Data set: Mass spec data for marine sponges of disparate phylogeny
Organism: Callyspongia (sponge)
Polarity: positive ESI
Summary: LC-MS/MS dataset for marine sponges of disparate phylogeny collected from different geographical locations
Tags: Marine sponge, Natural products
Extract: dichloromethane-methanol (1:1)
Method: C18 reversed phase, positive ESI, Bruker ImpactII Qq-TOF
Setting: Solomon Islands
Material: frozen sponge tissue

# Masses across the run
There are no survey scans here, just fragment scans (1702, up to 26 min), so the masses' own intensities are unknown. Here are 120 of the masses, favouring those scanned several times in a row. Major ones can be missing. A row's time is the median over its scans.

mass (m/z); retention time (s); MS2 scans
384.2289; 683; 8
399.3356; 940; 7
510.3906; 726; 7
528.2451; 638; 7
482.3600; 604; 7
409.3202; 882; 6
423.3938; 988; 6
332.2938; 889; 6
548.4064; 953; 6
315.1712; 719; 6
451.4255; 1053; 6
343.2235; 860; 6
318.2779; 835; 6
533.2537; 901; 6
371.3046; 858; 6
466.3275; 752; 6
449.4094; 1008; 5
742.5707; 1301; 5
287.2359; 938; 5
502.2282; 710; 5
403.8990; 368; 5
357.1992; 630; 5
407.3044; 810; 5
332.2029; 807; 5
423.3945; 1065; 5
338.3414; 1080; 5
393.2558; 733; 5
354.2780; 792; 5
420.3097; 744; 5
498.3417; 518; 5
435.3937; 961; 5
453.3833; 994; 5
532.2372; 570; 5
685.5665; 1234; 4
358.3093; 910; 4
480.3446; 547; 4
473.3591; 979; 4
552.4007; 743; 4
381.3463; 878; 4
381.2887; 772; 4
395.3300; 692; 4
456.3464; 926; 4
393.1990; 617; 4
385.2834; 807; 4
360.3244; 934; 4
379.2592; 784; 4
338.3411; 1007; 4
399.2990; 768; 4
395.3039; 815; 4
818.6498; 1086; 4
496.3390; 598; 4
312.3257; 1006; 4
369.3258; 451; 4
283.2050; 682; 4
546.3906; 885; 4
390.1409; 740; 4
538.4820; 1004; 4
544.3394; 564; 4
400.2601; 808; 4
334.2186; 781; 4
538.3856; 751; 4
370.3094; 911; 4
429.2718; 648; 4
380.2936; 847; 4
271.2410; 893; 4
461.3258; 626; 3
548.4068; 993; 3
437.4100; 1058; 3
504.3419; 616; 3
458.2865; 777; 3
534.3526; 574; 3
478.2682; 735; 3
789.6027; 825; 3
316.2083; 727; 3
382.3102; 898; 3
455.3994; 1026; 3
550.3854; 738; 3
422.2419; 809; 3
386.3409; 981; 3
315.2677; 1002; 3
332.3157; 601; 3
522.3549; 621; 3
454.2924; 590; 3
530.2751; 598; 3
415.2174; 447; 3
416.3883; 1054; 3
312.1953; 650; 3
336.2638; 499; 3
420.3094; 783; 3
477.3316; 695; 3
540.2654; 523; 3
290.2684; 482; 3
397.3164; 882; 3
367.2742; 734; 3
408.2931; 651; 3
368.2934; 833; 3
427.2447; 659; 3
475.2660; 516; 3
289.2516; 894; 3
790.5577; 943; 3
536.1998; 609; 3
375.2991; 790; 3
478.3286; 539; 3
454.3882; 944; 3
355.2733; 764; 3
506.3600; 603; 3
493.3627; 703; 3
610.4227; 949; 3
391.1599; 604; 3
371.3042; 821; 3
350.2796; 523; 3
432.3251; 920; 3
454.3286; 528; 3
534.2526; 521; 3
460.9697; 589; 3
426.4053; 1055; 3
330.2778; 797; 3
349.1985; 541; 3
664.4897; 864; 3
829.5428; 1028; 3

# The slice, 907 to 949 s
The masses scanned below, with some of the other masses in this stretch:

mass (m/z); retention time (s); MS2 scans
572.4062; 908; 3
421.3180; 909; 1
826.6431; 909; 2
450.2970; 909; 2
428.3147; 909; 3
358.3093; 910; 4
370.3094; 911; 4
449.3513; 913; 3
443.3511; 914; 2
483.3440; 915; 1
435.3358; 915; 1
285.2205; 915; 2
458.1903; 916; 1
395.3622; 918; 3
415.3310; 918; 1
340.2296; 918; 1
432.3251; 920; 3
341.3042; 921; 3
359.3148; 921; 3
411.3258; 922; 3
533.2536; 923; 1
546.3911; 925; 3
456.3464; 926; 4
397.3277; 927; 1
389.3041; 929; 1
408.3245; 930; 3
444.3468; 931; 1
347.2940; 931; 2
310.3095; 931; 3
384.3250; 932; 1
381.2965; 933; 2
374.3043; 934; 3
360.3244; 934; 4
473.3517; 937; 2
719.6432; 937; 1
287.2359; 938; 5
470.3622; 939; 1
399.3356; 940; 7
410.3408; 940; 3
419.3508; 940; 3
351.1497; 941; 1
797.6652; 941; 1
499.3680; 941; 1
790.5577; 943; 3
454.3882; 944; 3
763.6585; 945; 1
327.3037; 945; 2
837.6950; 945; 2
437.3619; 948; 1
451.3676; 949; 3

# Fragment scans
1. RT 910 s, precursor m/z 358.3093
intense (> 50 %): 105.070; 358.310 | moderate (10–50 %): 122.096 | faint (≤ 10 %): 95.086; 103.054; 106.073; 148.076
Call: C24H40NO+; most likely C24H39NO as [M+H]+. No structure assigned.
Peak assignments: 358.310 C24H40NO+ (precursor); 122.096 C8H12N+; 105.070 C8H9+

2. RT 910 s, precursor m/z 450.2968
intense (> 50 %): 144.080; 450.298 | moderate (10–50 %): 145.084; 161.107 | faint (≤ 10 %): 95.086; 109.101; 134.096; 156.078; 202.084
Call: C27H41NNaO3+; most likely C27H41NO3 as [M+Na]+. No structure assigned. Another ion of the same compound would help confirm this.
Peak assignments: 450.298 C27H41NNaO3+ (precursor); 202.084 C10H13NNaO2+; 156.078 C9H11NNa+; 144.080 C10H10N+; 134.096 C9H12N+

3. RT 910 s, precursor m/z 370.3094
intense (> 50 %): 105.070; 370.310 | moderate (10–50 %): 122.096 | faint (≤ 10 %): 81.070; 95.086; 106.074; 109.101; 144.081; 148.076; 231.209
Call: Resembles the [M+H]+ spectrum of FA 16:2 amide of phenethylamine (m/z 356.2948); the precursor differs by +CH2. 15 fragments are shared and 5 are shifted. Ion C25H40NO+, neutral C25H39NO. Likely change: one more CH2 (methylated form or homolog).
Peak assignments: 370.310 C25H40NO+ (precursor); 148.076 C9H10NO+; 144.081 C10H10N+; 122.096 C8H12N+; 109.101 C8H13+; 105.070 C8H9+; 95.086 C7H11+; 81.070 C6H9+

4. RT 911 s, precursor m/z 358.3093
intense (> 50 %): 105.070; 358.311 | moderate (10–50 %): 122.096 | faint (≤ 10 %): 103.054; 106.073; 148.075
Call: C24H40NO+; most likely C24H39NO as [M+H]+. No structure assigned.
Peak assignments: 358.311 C24H40NO+ (precursor); 148.075 C9H10NO+; 122.096 C8H12N+; 105.070 C8H9+

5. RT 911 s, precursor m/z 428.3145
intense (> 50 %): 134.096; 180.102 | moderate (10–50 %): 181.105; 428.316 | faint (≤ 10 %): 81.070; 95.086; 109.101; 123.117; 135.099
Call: Appears at about the same time as scan 2, and the two masses fit one molecule, C27H41NO3, as [M+Na]+ there and [M+H]+ here. That would make the ion C27H42NO3+.
Candidates for C27H41NO3 [M+H]+, with the chance of each: C=CCCCC1CC(C)CCC(C)CC(C)C(=O)N(C)C(Cc2ccccc2)C(=O)O1 (17%); not listed (83%)
Peak assignments: 428.316 C27H42NO3+ (precursor); 180.102 C10H14NO2+; 134.096 C9H12N+; 123.117 C9H15+; 109.101 C8H13+; 95.086 C7H11+; 81.070 C6H9+

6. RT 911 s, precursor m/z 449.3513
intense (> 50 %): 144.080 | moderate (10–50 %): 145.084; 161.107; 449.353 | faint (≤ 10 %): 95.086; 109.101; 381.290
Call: C30H45N2O+; most likely C30H44N2O as [M+H]+. No structure assigned.
Candidates for C30H44N2O [M+H]+, with the chance of each: CC(C)=CCCC(C)=CCCC(C)=CCCC(C)CC(=O)NCCc1c[nH]c2ccccc12 (in silico) (5%); CC1=C(CCC(C)CC(=O)NCCc2c[nH]c3ccccc23)C2(C)CCCC(C)(C)C2CC1 (in silico) (3%); not listed (92%)
Peak assignments: 449.353 C30H45N2O+ (precursor); 161.107 C10H13N2+; 144.080 C10H10N+

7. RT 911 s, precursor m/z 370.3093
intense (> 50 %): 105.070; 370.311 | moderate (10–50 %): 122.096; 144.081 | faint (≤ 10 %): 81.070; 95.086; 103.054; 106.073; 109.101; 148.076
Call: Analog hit: FA 16:2 amide of phenethylamine | [M+H]+ | delta +14.0157 | +CH2. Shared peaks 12, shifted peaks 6. So [M+H]+ of C25H39NO. Reads as one more CH2 (methylated form or homolog). The link is tentative.
Peak assignments: 370.311 C25H40NO+ (precursor); 148.076 C9H10NO+; 144.081 C10H10N+; 122.096 C8H12N+; 109.101 C8H13+; 105.070 C8H9+; 103.054 C8H7+; 95.086 C7H11+; 81.070 C6H9+

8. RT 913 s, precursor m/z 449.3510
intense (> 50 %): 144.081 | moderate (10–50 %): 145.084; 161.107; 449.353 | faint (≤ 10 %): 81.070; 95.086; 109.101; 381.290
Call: C30H45N2O+; most likely C30H44N2O as [M+H]+. No structure assigned.
Candidates for C30H44N2O [M+H]+, with the chance of each: CC(C)=CCCC(C)=CCCC(C)=CCCC(C)CC(=O)NCCc1c[nH]c2ccccc12 (in silico) (5%); CC1=C(CCC(C)CC(=O)NCCc2c[nH]c3ccccc23)C2(C)CCCC(C)(C)C2CC1 (in silico) (3%); not listed (92%)
Peak assignments: 449.353 C30H45N2O+ (precursor); 161.107 C10H13N2+; 144.081 C10H10N+; 109.101 C8H13+

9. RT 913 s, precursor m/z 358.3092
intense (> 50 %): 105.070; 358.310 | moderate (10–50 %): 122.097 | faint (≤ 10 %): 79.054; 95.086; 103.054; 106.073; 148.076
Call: C24H40NO+; most likely C24H39NO as [M+H]+. No structure assigned.
Peak assignments: 358.310 C24H40NO+ (precursor); 148.076 C9H10NO+; 122.097 C8H12N+; 105.070 C8H9+

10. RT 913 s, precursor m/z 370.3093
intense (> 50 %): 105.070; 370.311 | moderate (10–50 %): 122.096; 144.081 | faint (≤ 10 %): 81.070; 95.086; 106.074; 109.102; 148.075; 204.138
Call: Ion formula probably C25H40NO+.
Peak assignments: 370.311 C25H40NO+ (precursor); 204.138 C13H18NO+; 148.075 C9H10NO+; 144.081 C10H10N+; 122.096 C8H12N+; 109.102 C8H13+; 105.070 C8H9+; 95.086 C7H11+; 81.070 C6H9+

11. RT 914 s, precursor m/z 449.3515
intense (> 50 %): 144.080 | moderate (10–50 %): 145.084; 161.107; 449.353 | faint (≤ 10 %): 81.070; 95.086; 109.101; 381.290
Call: C30H45N2O+; most likely C30H44N2O as [M+H]+. No structure assigned.
Candidates for C30H44N2O [M+H]+, with the chance of each: CC(C)=CCCC(C)=CCCC(C)=CCCC(C)CC(=O)NCCc1c[nH]c2ccccc12 (in silico) (5%); CC1=C(CCC(C)CC(=O)NCCc2c[nH]c3ccccc23)C2(C)CCCC(C)(C)C2CC1 (in silico) (3%); not listed (92%)
Peak assignments: 449.353 C30H45N2O+ (precursor); 161.107 C10H13N2+; 144.080 C10H10N+

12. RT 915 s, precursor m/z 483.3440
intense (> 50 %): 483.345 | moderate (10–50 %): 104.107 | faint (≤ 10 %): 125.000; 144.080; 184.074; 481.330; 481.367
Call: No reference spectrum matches. No formula scored well. By mass alone: 144.080 C10H10N+, 104.107 C5H14NO+. Commonly read as 104.107 (choline), though other structures fit.

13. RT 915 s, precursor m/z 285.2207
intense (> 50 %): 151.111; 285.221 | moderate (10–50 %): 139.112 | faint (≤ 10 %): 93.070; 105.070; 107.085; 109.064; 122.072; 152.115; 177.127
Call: The ion is C20H29O+.
Peak assignments: 285.221 C20H29O+ (precursor); 177.127 C12H17O+; 151.111 C10H15O+; 139.112 C9H15O+; 109.064 C7H9O+; 107.085 C8H11+; 105.070 C8H9+; 93.070 C7H9+

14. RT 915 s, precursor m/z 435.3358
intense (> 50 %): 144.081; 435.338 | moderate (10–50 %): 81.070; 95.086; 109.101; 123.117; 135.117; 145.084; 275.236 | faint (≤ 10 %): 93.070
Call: Ion formula probably C29H43N2O+.
Candidates for C29H42N2O [M+H]+, with the chance of each: COCC1CCC2C(CCC3C2CCC2(C)C(C(C)Nc4cccc(C#N)c4)CCC32)C1 (7%); COCC1CCC2C(CCC3C2CCC2(C)C(C(C)Nc4ccc(C#N)cc4)CCC32)C1 (4%); not listed (89%)
Peak assignments: 435.338 C29H43N2O+ (precursor); 275.236 C19H31O+; 144.081 C10H10N+; 135.117 C10H15+; 123.117 C9H15+; 109.101 C8H13+; 95.086 C7H11+; 93.070 C7H9+; 81.070 C6H9+

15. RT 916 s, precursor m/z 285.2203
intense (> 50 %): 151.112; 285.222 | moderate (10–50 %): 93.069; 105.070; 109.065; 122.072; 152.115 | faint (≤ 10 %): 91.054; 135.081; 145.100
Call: The ion is C20H29O+.
Peak assignments: 285.222 C20H29O+ (precursor); 151.112 C10H15O+; 145.100 C11H13+; 135.081 C9H11O+; 122.072 C8H10O+•; 109.065 C7H9O+; 105.070 C8H9+; 93.069 C7H9+; 91.054 C7H7+

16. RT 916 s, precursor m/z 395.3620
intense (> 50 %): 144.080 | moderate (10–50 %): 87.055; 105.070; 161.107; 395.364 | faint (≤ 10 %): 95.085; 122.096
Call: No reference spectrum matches. Tentative formulas, best first: C24H47N2O2+, score 0.82. Under C24H47N2O2+: fragments: 161.107 C10H13N2+, 144.080 C10H10N+, 122.096 C8H12N+, 105.070 C8H9+, 87.055 C3H7N2O+.

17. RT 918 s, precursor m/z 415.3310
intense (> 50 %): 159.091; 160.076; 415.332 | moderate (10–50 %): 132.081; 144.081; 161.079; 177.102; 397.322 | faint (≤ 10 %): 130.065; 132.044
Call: C16 0 N-Acyl Serotonin, CCCCCCCCCCCCCCCC(=O)NCCc1c[nH]c2ccc(O)cc12 or a close isomer (C26H42N2O2, [M+H]+). Class: Indoles and derivatives.
Candidates for C26H42N2O2 [M+H]+, with the chance of each: C16 0 N-Acyl Serotonin, CCCCCCCCCCCCCCCC(=O)NCCc1c[nH]c2ccc(O)cc12 (39%); N-[2-(1-hydroxyindol-3-yl)ethyl]hexadecanamide, CCCCCCCCCCCCCCCC(=O)NCCc1cn(O)c2ccccc12 (6%); not listed (55%)
Peak assignments: 415.332 C26H43N2O2+ (precursor); 397.322 C26H41N2O+ (loss of H2O); 177.102 C10H13N2O+; 160.076 C10H10NO+; 159.091 C10H11N2+; 144.081 C10H10N+; 132.081 C9H10N+; 132.044 C8H6NO+; 130.065 C9H8N+

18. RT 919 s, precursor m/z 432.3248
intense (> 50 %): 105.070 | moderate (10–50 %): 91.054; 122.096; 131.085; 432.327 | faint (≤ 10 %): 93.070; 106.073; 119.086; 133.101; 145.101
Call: C30H42NO+; most likely C30H41NO as [M+H]+. No structure assigned.
Peak assignments: 432.327 C30H42NO+ (precursor); 145.101 C11H13+; 133.101 C10H13+; 131.085 C10H11+; 122.096 C8H12N+; 119.086 C9H11+; 105.070 C8H9+; 93.070 C7H9+; 91.054 C7H7+

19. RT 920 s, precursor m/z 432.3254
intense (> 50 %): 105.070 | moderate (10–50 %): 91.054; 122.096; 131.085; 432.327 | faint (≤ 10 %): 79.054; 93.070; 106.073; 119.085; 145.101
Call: C30H42NO+; most likely C30H41NO as [M+H]+. No structure assigned.
Peak assignments: 432.327 C30H42NO+ (precursor); 145.101 C11H13+; 131.085 C10H11+; 122.096 C8H12N+; 119.085 C9H11+; 105.070 C8H9+; 93.070 C7H9+; 91.054 C7H7+; 79.054 C6H7+

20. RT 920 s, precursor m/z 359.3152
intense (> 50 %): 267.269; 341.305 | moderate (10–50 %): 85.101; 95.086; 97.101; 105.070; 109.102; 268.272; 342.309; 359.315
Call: [M+H]+ of C21H42O4. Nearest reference: MG 18:0; the fit is partial.
Peak assignments: 359.315 C21H43O4+ (precursor); 341.305 C21H41O3+ (loss of H2O); 267.269 C18H35O+ (loss of C3H8O3); 109.102 C8H13+; 97.101 C7H13+; 95.086 C7H11+; 85.101 C6H13+

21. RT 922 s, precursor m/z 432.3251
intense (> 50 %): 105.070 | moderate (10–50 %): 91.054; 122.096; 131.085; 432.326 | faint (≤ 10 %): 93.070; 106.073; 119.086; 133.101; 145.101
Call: C30H42NO+; most likely C30H41NO as [M+H]+. No structure assigned.
Peak assignments: 432.326 C30H42NO+ (precursor); 145.101 C11H13+; 133.101 C10H13+; 131.085 C10H11+; 122.096 C8H12N+; 119.086 C9H11+; 105.070 C8H9+; 93.070 C7H9+; 91.054 C7H7+

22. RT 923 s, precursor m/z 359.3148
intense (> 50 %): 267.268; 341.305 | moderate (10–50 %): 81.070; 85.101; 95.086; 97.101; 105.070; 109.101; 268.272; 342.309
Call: Tentative: MG 18:0 (C21H42O4, [M+H]+). Class: monoacylglycerol.
Peak assignments: 341.305 C21H41O3+ (loss of H2O); 267.268 C18H35O+ (loss of C3H8O3); 109.101 C8H13+; 97.101 C7H13+; 95.086 C7H11+; 85.101 C6H13+; 81.070 C6H9+

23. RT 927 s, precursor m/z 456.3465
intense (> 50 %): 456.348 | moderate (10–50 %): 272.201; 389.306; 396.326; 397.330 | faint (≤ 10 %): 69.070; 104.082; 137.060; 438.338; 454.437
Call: Ion formula probably C29H46NO3+.
Candidates for C29H45NO3 [M+H]+, with the chance of each: CC(=O)OC1CCC2(C)C(C1)C(=O)CC1C3CCC4C(C)C5CCC(C)CN5CC4C3CC12 (18%); CC(=O)N1CC(C)CCC1C(C)C1(C)C2=CCC3C(CC=C4CC(O)CCC43C)C2CC1O (9%); not listed (73%)
Peak assignments: 456.348 C29H46NO3+ (precursor); 438.338 C29H44NO2+ (loss of H2O); 396.326 C27H42NO+ (loss of C2H4O2); 389.306 C25H41O3+ (loss of C4H5N); 272.201 C18H26NO+; 137.060 C8H9O2+; 69.070 C5H9+

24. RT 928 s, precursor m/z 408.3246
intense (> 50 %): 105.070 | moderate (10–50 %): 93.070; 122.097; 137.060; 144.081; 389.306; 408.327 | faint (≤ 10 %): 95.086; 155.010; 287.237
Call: C28H42NO+; most likely C28H41NO as [M+H]+. No structure assigned. Class: Fatty Acyls.
Peak assignments: 408.327 C28H42NO+ (precursor); 389.306 C28H39N+•; 287.237 C20H31O+; 144.081 C10H10N+; 122.097 C8H12N+; 105.070 C8H9+; 95.086 C7H11+; 93.070 C7H9+

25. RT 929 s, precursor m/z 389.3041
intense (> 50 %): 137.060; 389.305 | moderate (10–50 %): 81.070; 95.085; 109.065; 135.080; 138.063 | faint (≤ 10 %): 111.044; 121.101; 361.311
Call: The ion is C25H41O3+.
Peak assignments: 389.305 C25H41O3+ (precursor); 361.311 C24H41O2+ (loss of CO); 137.060 C8H9O2+; 135.080 C9H11O+; 121.101 C9H13+; 111.044 C6H7O2+; 109.065 C7H9O+; 95.085 C7H11+; 81.070 C6H9+

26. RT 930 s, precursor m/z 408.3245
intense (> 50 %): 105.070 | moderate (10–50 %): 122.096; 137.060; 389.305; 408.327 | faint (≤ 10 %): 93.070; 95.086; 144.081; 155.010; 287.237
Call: C28H42NO+; most likely C28H41NO as [M+H]+. No structure assigned.
Peak assignments: 408.327 C28H42NO+ (precursor); 389.305 C28H39N+•; 287.237 C20H31O+; 144.081 C10H10N+; 122.096 C8H12N+; 105.070 C8H9+; 95.086 C7H11+; 93.070 C7H9+

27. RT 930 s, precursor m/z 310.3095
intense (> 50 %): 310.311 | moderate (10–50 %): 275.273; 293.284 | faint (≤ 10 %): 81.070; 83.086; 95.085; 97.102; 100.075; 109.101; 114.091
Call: C20H40NO+; most likely C20H39NO as [M+H]+. No structure assigned.
Peak assignments: 310.311 C20H40NO+ (precursor); 293.284 C20H37O+ (loss of NH3); 275.273 C20H35+ (loss of H2O + NH3); 114.091 C6H12NO+; 109.101 C8H13+; 100.075 C5H10NO+; 97.102 C7H13+; 95.085 C7H11+; 83.086 C6H11+; 81.070 C6H9+

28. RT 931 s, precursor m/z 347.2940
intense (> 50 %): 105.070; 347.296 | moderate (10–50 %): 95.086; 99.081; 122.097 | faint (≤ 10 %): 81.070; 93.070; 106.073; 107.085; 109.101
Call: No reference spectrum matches. Tentative formulas, best first: C23H39O2+, score 0.84. Under C23H39O2+: peaks explained: 109.101 C8H13+, 107.085 C8H11+, 105.070 C8H9+, 99.081 C6H11O+, 95.086 C7H11+, 93.070 C7H9+, 81.070 C6H9+.

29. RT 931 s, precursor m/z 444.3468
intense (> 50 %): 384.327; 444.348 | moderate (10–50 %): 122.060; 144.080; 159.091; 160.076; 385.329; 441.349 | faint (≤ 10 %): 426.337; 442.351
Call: The ion is C28H46NO3+.
Candidates, with the chance of each: CC(=O)OC1CC2CCC3C(CCC4(C)C(C(C)=O)CCC34)C2(C)CC1[N+]1(C)CCCC1 as [M]+ (13%); CC(C)CCCC(C)C1CCC2C3C(CC(=O)O)C=C4NC(=O)CCC4(C)C3CCC12C as [M+H]+ (12%); CCCCNC(=O)C(C)C1CCC2C3=CCC4CC(OC(C)=O)CCC4(C)C3CCC21C as [M+H]+ (5%); CCCC(=O)NCC(C)C1CCC2C3=CCC4CC(OC(C)=O)CCC4(C)C3CCC21C as [M+H]+ (4%); CCC(=O)N(C)CC(C)C1CCC2C3=CCC4CC(OC(C)=O)CCC4(C)C3CCC21C as [M+H]+ (3%); not listed (63%)
Peak assignments: 444.348 C28H46NO3+ (precursor); 426.337 C28H44NO2+ (loss of H2O); 384.327 C26H42NO+ (loss of C2H4O2); 160.076 C10H10NO+; 144.080 C10H10N+; 122.060 C7H8NO+

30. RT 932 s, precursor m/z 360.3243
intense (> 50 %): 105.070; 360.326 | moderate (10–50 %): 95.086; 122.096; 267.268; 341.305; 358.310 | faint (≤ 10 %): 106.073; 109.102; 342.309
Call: C24H41NO, [M+H]+: C16 0 N-Acyl 2-phenylethylamine or an isomer (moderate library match). CCCCCCCCCCCCCCCC(=O)NCCc1ccccc1 The spectrum does not place double bonds or branches. Belongs to Lipids and lipid-like molecules / Fatty Acyls.
Peak assignments: 360.326 C24H42NO+ (precursor); 122.096 C8H12N+; 109.102 C8H13+; 105.070 C8H9+; 95.086 C7H11+

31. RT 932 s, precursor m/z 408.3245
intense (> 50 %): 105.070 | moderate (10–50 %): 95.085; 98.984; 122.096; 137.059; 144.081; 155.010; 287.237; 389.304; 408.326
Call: C28H42NO+; most likely C28H41NO as [M+H]+. No structure assigned. Class: Fatty Acyls.
Peak assignments: 408.326 C28H42NO+ (precursor); 287.237 C20H31O+; 144.081 C10H10N+; 122.096 C8H12N+; 105.070 C8H9+; 95.085 C7H11+

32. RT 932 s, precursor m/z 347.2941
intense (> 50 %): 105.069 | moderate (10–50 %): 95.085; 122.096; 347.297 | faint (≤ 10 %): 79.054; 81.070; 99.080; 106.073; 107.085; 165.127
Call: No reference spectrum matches. Tentative formulas, best first: C23H39O2+, score 0.78. Under C23H39O2+: fragment formulas: 165.127 C11H17O+, 107.085 C8H11+, 105.069 C8H9+, 99.080 C6H11O+, 95.085 C7H11+, 81.070 C6H9+, 79.054 C6H7+.

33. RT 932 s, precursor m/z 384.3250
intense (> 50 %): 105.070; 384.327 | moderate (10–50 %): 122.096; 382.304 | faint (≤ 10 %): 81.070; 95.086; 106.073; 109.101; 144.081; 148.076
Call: The ion is C26H42NO+. Class: Fatty Acyls.
Peak assignments: 384.327 C26H42NO+ (precursor); 144.081 C10H10N+; 122.096 C8H12N+; 105.070 C8H9+; 95.086 C7H11+; 81.070 C6H9+

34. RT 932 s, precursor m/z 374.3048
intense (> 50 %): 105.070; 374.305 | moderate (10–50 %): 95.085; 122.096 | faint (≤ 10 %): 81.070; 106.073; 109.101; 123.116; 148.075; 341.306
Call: The ion is C24H40NO2+. Class: Fatty Acyls.
Peak assignments: 374.305 C24H40NO2+ (precursor); 148.075 C9H10NO+; 123.116 C9H15+; 122.096 C8H12N+; 109.101 C8H13+; 105.070 C8H9+; 95.085 C7H11+; 81.070 C6H9+

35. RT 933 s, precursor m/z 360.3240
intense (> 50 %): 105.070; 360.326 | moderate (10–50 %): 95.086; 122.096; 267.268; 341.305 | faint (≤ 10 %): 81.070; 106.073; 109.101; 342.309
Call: Tentatively C16 0 N-Acyl 2-phenylethylamine, CCCCCCCCCCCCCCCC(=O)NCCc1ccccc1 or a related isomer (C24H41NO, [M+H]+).
Peak assignments: 360.326 C24H42NO+ (precursor); 267.268 C18H35O+ (loss of C6H7N); 122.096 C8H12N+; 109.101 C8H13+; 105.070 C8H9+; 95.086 C7H11+; 81.070 C6H9+

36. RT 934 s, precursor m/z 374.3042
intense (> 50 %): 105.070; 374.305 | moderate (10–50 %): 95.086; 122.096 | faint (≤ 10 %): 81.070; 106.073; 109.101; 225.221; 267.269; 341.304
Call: The ion is C24H40NO2+. Class: Fatty Acyls.
Peak assignments: 374.305 C24H40NO2+ (precursor); 267.269 C18H35O+; 225.221 C15H29O+; 122.096 C8H12N+; 109.101 C8H13+; 105.070 C8H9+; 95.086 C7H11+; 81.070 C6H9+

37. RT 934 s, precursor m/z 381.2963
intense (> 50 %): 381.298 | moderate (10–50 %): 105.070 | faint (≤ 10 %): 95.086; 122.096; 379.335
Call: A weak lead: MG 18:0, C21H42O4, [M+Na]+. Another ion of the same compound would help confirm this.
Peak assignments: 381.298 C21H42NaO4+ (precursor); 105.070 C8H9+; 95.086 C7H11+

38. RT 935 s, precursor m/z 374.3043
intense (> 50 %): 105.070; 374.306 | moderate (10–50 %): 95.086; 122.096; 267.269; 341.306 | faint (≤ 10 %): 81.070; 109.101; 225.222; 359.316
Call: The ion is C24H40NO2+. Class: Fatty Acyls.
Peak assignments: 374.306 C24H40NO2+ (precursor); 267.269 C18H35O+; 225.222 C15H29O+; 122.096 C8H12N+; 109.101 C8H13+; 105.070 C8H9+; 95.086 C7H11+; 81.070 C6H9+

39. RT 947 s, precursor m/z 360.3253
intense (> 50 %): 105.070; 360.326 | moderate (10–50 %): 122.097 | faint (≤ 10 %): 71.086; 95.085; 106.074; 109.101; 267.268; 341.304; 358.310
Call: Putatively C16 0 N-Acyl 2-phenylethylamine (C24H41NO, [M+H]+): CCCCCCCCCCCCCCCC(=O)NCCc1ccccc1 The spectrum does not place double bonds or branches. Compound class: Fatty Acyls.
Peak assignments: 360.326 C24H42NO+ (precursor); 122.097 C8H12N+; 109.101 C8H13+; 105.070 C8H9+; 95.085 C7H11+

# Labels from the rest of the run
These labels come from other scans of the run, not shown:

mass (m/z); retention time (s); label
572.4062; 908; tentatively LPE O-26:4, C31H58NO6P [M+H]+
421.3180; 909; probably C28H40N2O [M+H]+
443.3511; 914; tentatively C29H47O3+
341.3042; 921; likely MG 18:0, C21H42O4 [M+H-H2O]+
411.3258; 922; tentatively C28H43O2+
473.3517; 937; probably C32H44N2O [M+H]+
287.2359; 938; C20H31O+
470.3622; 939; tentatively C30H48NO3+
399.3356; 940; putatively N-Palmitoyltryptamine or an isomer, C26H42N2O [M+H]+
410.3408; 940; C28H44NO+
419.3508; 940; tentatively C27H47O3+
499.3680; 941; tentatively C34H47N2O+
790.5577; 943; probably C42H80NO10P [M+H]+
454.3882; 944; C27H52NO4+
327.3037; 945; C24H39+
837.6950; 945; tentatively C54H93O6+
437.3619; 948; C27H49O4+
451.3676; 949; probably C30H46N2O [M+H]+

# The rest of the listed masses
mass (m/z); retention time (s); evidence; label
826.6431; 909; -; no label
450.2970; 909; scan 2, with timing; probably [M+Na]+ of the molecule that gives 428.3147 (C27H41NO3)
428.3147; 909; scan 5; probably C27H41NO3 [M+H]+
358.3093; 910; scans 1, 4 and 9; probably C24H39NO [M+H]+
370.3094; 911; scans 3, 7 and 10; probably C25H39NO [M+H]+
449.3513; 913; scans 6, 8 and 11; probably C30H44N2O [M+H]+
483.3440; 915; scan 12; no label
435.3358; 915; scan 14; tentatively C29H43N2O+
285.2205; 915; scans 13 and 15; C20H29O+
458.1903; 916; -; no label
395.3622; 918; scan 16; no label
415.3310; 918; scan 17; C16 0 N-Acyl Serotonin or an isomer, C26H42N2O2 [M+H]+
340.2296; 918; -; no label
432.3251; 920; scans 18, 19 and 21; probably C30H41NO [M+H]+
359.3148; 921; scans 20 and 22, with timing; probably [M+H]+ of the molecule that gives 341.3042 (likely MG 18:0)
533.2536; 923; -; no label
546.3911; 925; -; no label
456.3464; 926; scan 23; tentatively C29H46NO3+
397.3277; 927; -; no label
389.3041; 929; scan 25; C25H41O3+
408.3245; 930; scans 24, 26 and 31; probably C28H41NO [M+H]+
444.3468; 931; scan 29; C28H46NO3+
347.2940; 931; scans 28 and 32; no label
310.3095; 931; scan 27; probably C20H39NO [M+H]+
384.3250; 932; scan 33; C26H42NO+
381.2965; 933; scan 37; tentatively MG 18:0, C21H42O4 [M+Na]+
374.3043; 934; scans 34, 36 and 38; C24H40NO2+
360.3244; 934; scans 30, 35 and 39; putatively C16 0 N-Acyl 2-phenylethylamine or an isomer, C24H41NO [M+H]+
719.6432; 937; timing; probably [2M+H]+ of the molecule that gives 360.3244 (putatively C16 0 N-Acyl 2-phenylethylamine or an isomer)
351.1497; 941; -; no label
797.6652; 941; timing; probably [2M+H]+ of the molecule that gives 399.3356 (putatively N-Palmitoyltryptamine or an isomer)
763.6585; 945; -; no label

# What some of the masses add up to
- At 909 s, 2 masses probably come from one molecule, C27H41NO3: 428.3147 [M+H]+ and 450.2970 [M+Na]+.
- At 921 s, 2 masses probably come from one molecule, likely MG 18:0 (C21H42O4): 341.3042 [M+H-H2O]+ and 359.3148 [M+H]+.
- At 934 s, 2 masses probably come from one molecule, putatively C16 0 N-Acyl 2-phenylethylamine or an isomer (C24H41NO): 360.3244 [M+H]+ and 719.6432 [2M+H]+.
- At 940 s, 2 masses probably come from one molecule, putatively N-Palmitoyltryptamine or an isomer (C26H42N2O): 399.3356 [M+H]+ and 797.6652 [2M+H]+.